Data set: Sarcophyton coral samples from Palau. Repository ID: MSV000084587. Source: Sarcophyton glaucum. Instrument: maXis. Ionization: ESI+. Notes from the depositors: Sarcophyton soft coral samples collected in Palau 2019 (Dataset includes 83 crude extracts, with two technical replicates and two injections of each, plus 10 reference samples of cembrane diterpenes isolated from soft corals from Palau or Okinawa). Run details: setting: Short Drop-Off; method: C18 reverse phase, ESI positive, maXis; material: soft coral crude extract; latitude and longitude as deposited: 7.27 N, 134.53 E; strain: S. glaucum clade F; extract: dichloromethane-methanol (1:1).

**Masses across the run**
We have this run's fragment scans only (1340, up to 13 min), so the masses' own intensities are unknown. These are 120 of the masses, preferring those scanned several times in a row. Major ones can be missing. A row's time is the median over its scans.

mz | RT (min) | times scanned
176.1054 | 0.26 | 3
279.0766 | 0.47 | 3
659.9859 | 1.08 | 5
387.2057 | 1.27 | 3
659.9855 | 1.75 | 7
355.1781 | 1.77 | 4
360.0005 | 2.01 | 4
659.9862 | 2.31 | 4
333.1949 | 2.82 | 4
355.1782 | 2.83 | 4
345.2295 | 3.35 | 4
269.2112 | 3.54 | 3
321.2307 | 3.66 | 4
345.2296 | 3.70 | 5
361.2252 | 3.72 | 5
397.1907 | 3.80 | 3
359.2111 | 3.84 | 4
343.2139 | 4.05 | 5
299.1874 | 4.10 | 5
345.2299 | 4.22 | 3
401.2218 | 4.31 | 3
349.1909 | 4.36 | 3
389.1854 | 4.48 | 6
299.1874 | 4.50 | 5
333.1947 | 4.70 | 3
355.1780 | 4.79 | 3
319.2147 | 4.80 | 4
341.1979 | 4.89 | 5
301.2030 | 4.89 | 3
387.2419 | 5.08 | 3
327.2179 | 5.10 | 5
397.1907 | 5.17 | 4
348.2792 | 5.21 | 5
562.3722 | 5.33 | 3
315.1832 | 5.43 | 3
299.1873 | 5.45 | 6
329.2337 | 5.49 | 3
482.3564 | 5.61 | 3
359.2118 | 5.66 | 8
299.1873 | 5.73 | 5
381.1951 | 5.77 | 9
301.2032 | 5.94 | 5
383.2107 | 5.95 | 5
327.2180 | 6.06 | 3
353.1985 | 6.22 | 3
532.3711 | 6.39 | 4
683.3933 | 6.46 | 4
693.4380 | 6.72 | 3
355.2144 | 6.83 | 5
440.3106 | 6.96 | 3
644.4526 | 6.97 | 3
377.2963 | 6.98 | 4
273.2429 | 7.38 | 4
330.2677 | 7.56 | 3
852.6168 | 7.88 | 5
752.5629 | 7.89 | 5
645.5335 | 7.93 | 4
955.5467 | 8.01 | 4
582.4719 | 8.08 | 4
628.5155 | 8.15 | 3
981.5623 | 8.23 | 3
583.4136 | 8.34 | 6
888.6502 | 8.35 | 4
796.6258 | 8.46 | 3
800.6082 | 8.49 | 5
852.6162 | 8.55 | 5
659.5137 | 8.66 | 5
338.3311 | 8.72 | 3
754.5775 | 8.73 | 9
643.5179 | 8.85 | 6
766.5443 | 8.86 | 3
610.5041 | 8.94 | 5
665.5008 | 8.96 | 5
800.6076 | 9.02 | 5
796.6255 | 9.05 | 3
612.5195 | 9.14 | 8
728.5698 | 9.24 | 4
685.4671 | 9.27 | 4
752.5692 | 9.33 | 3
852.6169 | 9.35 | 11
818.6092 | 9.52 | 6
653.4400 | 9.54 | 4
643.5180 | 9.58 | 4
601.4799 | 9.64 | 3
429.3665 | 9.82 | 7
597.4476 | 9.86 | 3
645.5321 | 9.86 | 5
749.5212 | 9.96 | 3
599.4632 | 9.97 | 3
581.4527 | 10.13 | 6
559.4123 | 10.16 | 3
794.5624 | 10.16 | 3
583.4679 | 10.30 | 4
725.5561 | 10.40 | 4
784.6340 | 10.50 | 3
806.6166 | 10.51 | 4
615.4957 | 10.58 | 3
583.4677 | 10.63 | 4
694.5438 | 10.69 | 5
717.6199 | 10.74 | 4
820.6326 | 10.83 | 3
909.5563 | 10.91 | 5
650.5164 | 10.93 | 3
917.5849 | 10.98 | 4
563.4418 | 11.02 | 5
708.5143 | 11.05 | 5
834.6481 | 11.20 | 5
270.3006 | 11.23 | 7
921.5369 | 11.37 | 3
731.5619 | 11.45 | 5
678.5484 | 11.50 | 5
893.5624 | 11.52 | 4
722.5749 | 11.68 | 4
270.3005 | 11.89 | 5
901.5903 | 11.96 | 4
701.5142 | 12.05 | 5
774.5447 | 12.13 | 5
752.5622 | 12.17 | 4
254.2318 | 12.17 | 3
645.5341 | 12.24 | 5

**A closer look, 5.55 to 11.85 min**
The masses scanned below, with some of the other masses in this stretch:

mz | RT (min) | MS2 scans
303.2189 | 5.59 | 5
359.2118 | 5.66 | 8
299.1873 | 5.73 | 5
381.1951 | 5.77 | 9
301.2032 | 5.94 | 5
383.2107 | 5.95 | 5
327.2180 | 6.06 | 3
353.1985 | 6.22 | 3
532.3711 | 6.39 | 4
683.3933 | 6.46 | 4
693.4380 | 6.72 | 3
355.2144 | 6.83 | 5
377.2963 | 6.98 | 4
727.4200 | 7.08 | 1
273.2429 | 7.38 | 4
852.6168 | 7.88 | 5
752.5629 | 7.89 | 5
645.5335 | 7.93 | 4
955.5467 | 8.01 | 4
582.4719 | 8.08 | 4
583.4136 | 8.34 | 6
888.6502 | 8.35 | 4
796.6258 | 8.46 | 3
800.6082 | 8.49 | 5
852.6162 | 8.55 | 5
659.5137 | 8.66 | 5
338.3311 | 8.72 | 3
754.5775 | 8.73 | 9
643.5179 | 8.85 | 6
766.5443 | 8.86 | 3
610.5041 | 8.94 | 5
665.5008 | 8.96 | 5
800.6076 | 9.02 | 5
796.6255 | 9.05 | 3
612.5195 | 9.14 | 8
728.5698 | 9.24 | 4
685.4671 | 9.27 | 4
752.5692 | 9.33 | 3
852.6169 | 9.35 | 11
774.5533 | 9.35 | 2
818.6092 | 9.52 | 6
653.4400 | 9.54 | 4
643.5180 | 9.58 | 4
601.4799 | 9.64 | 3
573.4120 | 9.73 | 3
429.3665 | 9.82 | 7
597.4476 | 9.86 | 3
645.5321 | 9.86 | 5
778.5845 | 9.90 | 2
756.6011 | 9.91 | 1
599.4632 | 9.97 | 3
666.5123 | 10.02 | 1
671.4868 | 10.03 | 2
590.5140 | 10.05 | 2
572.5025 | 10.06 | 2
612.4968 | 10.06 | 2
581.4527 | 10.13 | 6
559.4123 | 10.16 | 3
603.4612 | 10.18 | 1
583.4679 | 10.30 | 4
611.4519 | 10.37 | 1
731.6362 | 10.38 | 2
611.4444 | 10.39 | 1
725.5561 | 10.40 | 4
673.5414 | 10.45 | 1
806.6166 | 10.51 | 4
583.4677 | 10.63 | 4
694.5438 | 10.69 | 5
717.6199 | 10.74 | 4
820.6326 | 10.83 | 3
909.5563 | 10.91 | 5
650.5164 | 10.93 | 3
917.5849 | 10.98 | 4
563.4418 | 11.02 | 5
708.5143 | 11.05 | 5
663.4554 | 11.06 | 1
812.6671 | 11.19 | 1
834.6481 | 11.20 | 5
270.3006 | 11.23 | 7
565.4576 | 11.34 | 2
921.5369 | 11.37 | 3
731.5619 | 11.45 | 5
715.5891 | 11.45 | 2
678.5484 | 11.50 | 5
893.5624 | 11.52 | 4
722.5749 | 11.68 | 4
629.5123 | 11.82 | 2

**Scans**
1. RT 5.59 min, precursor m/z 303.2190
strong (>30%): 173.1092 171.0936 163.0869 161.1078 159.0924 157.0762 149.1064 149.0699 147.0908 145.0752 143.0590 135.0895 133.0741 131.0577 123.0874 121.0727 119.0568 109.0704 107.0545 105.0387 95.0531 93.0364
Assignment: By mass alone: 161.1078 C10H13N2+, 157.0762 C10H9N2+.

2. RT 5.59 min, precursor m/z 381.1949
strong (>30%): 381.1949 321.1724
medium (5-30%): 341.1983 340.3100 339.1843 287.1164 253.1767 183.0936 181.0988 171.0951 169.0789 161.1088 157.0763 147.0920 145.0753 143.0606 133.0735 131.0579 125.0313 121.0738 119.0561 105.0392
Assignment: Tentative composition C19H22FN8+. This scan alone may not settle the call.

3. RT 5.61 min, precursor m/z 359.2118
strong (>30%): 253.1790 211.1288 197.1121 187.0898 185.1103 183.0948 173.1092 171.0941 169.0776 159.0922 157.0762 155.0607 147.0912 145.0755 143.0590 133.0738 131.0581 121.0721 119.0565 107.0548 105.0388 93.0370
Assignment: By mass alone: 159.0922 C10H11N2+, 157.0762 C10H9N2+, 155.0607 C10H7N2+, 145.0755 C9H9N2+. Commonly read as 159.0922 (tryptophan immonium), though other structures fit.

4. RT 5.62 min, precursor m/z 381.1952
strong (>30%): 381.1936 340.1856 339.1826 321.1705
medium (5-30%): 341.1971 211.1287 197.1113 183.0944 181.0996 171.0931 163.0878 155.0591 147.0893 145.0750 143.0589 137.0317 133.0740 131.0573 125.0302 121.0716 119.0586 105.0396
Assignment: Tentative composition C19H22FN8+. This scan alone may not settle the call.

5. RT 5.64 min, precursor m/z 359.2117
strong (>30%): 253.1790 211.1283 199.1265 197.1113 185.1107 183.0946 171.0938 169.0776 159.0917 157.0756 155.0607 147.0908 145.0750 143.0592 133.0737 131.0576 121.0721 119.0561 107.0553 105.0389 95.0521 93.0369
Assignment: By mass alone: 159.0917 C10H11N2+, 157.0756 C10H9N2+, 155.0607 C10H7N2+. Commonly read as 159.0917 (tryptophan immonium), though other structures fit.

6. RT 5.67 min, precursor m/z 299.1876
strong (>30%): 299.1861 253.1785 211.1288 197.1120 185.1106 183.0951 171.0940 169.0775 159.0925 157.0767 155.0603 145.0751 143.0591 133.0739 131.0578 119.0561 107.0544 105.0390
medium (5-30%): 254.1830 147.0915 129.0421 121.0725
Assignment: Unassigned.

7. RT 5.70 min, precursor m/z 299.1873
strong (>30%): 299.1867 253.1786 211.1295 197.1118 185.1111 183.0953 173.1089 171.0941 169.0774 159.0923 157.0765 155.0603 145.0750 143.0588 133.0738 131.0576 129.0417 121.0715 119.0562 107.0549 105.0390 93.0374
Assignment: By mass alone: 157.0765 C10H9N2+.

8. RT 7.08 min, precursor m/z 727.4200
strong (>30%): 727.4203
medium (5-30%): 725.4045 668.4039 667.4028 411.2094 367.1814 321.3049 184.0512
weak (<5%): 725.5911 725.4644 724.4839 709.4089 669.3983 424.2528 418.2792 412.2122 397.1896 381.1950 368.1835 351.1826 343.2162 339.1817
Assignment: Best formula C39H51FN10O3 as [M+H]+; not identified further.
Fragment ions: 727.4203: precursor | 709.4089: C39H50FN10O2+ (loss of H2O) | 669.3983: C36H49N10O3+ (loss of C3H3F) | 668.4039: C37H50N9O3+ (loss of C2H2FN) | 424.2528: C26H33FN2O2+• | 343.2162: C24H27N2+

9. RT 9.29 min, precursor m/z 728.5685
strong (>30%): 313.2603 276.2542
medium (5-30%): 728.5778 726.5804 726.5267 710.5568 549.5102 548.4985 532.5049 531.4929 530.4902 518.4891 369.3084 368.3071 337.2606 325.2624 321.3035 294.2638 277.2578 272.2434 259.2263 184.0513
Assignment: Probably HexCer 35:2;O3, C41H77NO9, as [M+H]+. Confidence 0.78.
Fragment ions: 710.5568: C41H76NO8+ (loss of H2O) | 531.4929: C39H63+ | 368.3071: C26H40O+• | 276.2542: C15H34NO3+ | 259.2263: C15H31O3+ | 184.0513: C12H8O2+•

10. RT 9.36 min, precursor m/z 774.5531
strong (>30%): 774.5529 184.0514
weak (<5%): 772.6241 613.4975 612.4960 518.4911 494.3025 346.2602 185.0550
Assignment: Probably HexCer 37:4;O3, C43H77NO9, as [M+Na]+. This scan alone may not settle the call. Confidence 0.74.
Fragment ions: 774.5529: precursor | 612.4960: C37H67NNaO4+ | 184.0514: C12H8O2+•

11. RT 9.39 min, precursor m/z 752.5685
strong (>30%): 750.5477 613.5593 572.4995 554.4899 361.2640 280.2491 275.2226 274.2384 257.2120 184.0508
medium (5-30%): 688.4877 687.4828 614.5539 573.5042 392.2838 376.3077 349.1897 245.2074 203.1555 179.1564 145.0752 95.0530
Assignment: Appears at about the same time as scan 10, and together they fit one molecule, C43H77NO9, as [M+Na]+ there and [M+H]+ here. The ion is then C43H78NO9+.

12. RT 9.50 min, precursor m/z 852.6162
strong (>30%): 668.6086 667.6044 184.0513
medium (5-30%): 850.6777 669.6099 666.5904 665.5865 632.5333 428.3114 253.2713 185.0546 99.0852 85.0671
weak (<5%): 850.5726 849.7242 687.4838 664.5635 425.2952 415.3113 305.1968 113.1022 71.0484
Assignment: Tentative composition C48H87NO9P+. Confidence 0.52.
Fragment ions: 668.6086: C41H83NO3P+ | 667.6044: C45H79O3+ | 664.5635: C37H79NO6P+ | 71.0484: C4H7O+

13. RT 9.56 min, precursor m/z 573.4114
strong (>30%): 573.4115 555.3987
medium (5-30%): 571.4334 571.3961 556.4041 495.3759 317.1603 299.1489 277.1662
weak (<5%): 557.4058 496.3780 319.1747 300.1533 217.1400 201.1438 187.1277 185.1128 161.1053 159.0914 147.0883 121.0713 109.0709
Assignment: Losses from the precursor: H2O to 555.3987. By mass alone: 159.0914 C10H11N2+.

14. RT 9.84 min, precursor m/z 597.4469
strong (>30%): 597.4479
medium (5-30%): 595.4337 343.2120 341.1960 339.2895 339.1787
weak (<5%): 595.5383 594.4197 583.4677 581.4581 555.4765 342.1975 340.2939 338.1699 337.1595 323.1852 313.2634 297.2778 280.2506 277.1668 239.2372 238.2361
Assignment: Candidate ion formulas, none certain: C33H61N2O7+ 0.20.

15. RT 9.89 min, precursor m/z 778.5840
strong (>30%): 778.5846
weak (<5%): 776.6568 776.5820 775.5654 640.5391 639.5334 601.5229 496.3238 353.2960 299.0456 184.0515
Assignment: Tentative composition C43H81NNaO9+. Another ion of the same compound would help confirm this. Confidence 0.70.
Fragment ions: 778.5846: precursor | 640.5391: C40H73NaO4+• | 496.3238: C25H47NNaO7+ | 184.0515: C12H8O2+•

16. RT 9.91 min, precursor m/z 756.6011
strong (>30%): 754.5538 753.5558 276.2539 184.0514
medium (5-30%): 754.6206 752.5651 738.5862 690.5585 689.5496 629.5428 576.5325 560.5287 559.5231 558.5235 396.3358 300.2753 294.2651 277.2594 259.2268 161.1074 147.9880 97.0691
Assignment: Tentative composition C43H82NO9+. This scan alone may not settle the call.

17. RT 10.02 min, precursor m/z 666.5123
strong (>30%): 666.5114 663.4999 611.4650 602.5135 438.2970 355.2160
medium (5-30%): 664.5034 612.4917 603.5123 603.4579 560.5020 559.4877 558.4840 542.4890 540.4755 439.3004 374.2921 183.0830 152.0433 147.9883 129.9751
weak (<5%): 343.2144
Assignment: Unknown.

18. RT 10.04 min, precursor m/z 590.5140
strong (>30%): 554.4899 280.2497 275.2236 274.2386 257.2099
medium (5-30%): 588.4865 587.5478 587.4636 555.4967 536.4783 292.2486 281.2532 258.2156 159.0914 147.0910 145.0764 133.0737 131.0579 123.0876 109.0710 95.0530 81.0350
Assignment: By mass alone: 159.0914 C10H11N2+, 145.0764 C9H9N2+. Commonly read as 159.0914 (tryptophan immonium), though other structures fit.

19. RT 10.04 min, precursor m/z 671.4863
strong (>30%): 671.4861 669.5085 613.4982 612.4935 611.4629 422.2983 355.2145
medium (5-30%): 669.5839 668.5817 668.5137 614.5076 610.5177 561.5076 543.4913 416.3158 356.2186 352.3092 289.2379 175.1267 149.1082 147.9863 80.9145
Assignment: Ion C39H68NaO7+, likely [M+Na]+ of C39H68O7; structure open.

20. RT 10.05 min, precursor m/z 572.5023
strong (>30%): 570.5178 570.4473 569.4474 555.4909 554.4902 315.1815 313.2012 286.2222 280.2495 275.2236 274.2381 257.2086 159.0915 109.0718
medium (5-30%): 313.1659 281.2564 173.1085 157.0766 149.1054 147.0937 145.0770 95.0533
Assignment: Losses from the precursor: H2O to 554.4902. By mass alone: 159.0915 C10H11N2+. Commonly read as 159.0915 (tryptophan immonium), though other structures fit.

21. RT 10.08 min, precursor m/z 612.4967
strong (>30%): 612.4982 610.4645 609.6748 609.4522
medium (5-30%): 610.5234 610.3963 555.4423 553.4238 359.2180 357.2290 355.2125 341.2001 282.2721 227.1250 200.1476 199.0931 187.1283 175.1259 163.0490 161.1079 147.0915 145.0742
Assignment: By mass alone: 161.1079 C10H13N2+.

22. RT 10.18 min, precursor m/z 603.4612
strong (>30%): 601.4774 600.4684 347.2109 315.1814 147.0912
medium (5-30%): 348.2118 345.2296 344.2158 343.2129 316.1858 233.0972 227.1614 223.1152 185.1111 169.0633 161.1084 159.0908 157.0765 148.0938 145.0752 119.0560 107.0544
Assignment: By mass alone: 157.0765 C10H9N2+.

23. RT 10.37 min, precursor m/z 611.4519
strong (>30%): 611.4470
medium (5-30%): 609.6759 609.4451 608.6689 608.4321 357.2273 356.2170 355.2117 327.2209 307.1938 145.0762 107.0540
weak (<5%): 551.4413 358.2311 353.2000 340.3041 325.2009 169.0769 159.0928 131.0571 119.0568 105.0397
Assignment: By mass alone: 145.0762 C9H9N2+.

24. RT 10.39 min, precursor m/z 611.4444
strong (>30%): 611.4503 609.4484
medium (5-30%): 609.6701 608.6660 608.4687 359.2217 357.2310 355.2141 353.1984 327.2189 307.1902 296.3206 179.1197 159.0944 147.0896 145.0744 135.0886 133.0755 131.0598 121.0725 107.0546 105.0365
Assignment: By mass alone: 133.0755 C8H9N2+, 131.0598 C8H7N2+.

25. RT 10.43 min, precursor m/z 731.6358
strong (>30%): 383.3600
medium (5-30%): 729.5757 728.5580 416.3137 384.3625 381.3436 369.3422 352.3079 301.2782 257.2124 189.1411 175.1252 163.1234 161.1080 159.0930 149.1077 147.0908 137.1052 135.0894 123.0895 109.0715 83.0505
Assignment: By mass alone: 163.1234 C10H15N2+, 149.1077 C9H13N2+.

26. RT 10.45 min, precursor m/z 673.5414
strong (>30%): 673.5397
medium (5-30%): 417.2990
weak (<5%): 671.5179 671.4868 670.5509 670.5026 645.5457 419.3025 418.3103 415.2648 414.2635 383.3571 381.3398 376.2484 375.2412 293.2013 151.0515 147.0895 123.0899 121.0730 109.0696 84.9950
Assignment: Tentative composition C42H73O6+.

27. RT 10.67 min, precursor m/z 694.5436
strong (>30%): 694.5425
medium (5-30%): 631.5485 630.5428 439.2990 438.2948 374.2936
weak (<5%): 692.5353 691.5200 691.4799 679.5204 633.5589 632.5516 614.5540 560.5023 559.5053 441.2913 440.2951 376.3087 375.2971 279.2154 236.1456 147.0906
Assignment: Reads as inorganic or metal-containing ion. This scan alone may not settle the call. Confidence 0.76.

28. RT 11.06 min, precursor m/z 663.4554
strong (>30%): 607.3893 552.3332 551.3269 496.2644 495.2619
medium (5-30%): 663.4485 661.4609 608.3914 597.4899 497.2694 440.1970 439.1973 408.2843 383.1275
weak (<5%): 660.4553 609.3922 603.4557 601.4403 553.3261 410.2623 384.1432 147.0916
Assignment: Ion formula C42H64O4P+; adduct and structure open. This scan alone may not settle the call.

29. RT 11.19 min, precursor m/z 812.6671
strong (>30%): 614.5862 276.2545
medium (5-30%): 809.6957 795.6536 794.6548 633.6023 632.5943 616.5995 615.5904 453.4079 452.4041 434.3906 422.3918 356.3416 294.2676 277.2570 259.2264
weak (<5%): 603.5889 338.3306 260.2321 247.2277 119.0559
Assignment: Tentative composition C47H90NO9+.

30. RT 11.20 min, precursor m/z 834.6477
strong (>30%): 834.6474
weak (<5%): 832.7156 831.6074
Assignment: Tentative composition C47H89NNaO9+. Another ion of the same compound would help confirm this.

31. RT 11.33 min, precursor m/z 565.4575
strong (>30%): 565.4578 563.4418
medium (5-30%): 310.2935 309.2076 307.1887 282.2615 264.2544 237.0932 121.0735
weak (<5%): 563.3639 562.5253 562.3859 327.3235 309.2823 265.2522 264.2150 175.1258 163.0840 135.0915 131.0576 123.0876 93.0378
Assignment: By mass alone: 135.0915 C8H11N2+.

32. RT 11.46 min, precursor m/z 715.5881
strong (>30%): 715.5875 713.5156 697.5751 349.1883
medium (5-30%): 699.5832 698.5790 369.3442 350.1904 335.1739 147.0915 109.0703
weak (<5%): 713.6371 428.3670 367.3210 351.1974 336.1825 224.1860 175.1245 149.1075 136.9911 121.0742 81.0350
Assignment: Tentative composition C45H79O6+. This scan alone may not settle the call.

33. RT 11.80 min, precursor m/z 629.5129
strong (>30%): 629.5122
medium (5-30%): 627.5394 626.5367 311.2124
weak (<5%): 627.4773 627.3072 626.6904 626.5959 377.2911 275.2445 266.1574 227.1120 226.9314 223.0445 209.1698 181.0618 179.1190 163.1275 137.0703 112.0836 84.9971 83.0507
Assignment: Reads as inorganic or metal-containing ion. Confidence 0.80.

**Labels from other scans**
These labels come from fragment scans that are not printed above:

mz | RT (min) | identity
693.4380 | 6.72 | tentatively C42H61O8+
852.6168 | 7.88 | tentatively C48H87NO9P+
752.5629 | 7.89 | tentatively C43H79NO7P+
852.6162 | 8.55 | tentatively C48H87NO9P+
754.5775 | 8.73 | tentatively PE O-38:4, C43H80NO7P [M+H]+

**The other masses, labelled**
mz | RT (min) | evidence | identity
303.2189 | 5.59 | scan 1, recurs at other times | unknown (perhaps background, or a peak's tail)
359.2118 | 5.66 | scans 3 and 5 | unknown
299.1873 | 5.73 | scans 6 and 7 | unknown
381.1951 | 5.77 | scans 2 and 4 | tentatively C19H22FN8+
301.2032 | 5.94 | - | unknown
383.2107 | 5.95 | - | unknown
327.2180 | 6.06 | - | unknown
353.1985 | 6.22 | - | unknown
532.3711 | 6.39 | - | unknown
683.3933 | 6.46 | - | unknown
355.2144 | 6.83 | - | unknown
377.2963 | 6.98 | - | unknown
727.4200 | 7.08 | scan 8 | probably C39H51FN10O3 [M+H]+
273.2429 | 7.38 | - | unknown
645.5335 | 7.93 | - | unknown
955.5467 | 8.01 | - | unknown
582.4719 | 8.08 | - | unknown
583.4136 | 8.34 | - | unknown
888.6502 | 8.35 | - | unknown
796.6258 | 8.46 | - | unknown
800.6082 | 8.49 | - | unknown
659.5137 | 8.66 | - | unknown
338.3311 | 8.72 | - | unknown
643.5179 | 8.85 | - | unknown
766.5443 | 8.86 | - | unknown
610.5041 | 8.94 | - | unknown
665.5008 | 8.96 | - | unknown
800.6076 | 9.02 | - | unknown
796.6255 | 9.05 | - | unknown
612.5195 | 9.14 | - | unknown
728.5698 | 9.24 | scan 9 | likely HexCer 35:2;O3, C41H77NO9 [M+H]+
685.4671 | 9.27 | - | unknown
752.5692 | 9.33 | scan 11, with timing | probably [M+H]+ of the molecule that gives 774.5533 (likely HexCer 37:4;O3)
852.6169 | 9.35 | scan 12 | tentatively C48H87NO9P+
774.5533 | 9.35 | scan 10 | likely HexCer 37:4;O3, C43H77NO9 [M+Na]+
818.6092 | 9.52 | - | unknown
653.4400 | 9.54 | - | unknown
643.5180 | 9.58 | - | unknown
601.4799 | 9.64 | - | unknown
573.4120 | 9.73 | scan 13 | unknown
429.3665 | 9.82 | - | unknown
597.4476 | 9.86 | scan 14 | unknown
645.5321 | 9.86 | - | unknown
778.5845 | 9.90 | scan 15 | tentatively C43H81NNaO9+
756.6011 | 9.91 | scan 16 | tentatively C43H82NO9+
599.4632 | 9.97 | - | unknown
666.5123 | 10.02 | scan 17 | unknown
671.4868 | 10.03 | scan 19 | probably C39H68O7 [M+Na]+
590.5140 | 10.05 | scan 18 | unknown
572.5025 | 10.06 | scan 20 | unknown
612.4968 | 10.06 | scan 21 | unknown
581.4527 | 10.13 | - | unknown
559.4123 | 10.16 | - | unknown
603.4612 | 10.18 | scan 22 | unknown
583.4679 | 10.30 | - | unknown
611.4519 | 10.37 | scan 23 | unknown
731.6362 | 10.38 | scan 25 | unknown
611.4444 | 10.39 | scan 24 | unknown
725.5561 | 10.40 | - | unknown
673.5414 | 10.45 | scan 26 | tentatively C42H73O6+
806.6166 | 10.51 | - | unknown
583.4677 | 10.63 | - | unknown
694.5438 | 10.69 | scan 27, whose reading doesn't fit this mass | unknown
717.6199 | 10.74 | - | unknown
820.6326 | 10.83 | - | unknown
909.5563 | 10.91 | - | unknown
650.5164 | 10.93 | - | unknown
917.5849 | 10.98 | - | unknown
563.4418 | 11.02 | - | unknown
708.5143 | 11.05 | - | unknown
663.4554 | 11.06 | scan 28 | probably C42H64O4P+
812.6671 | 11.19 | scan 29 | tentatively C47H90NO9+
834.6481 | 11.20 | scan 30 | tentatively C47H89NNaO9+
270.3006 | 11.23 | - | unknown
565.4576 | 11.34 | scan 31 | unknown
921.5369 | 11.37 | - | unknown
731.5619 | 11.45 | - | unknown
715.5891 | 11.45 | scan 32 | tentatively C45H79O6+
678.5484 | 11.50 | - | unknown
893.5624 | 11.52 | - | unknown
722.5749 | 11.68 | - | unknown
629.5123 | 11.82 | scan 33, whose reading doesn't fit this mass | unknown

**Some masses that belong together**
- At 9.35 min, 2 masses probably come from one molecule, likely HexCer 37:4;O3 (C43H77NO9): 774.5533 [M+Na]+ and 752.5692 [M+H]+.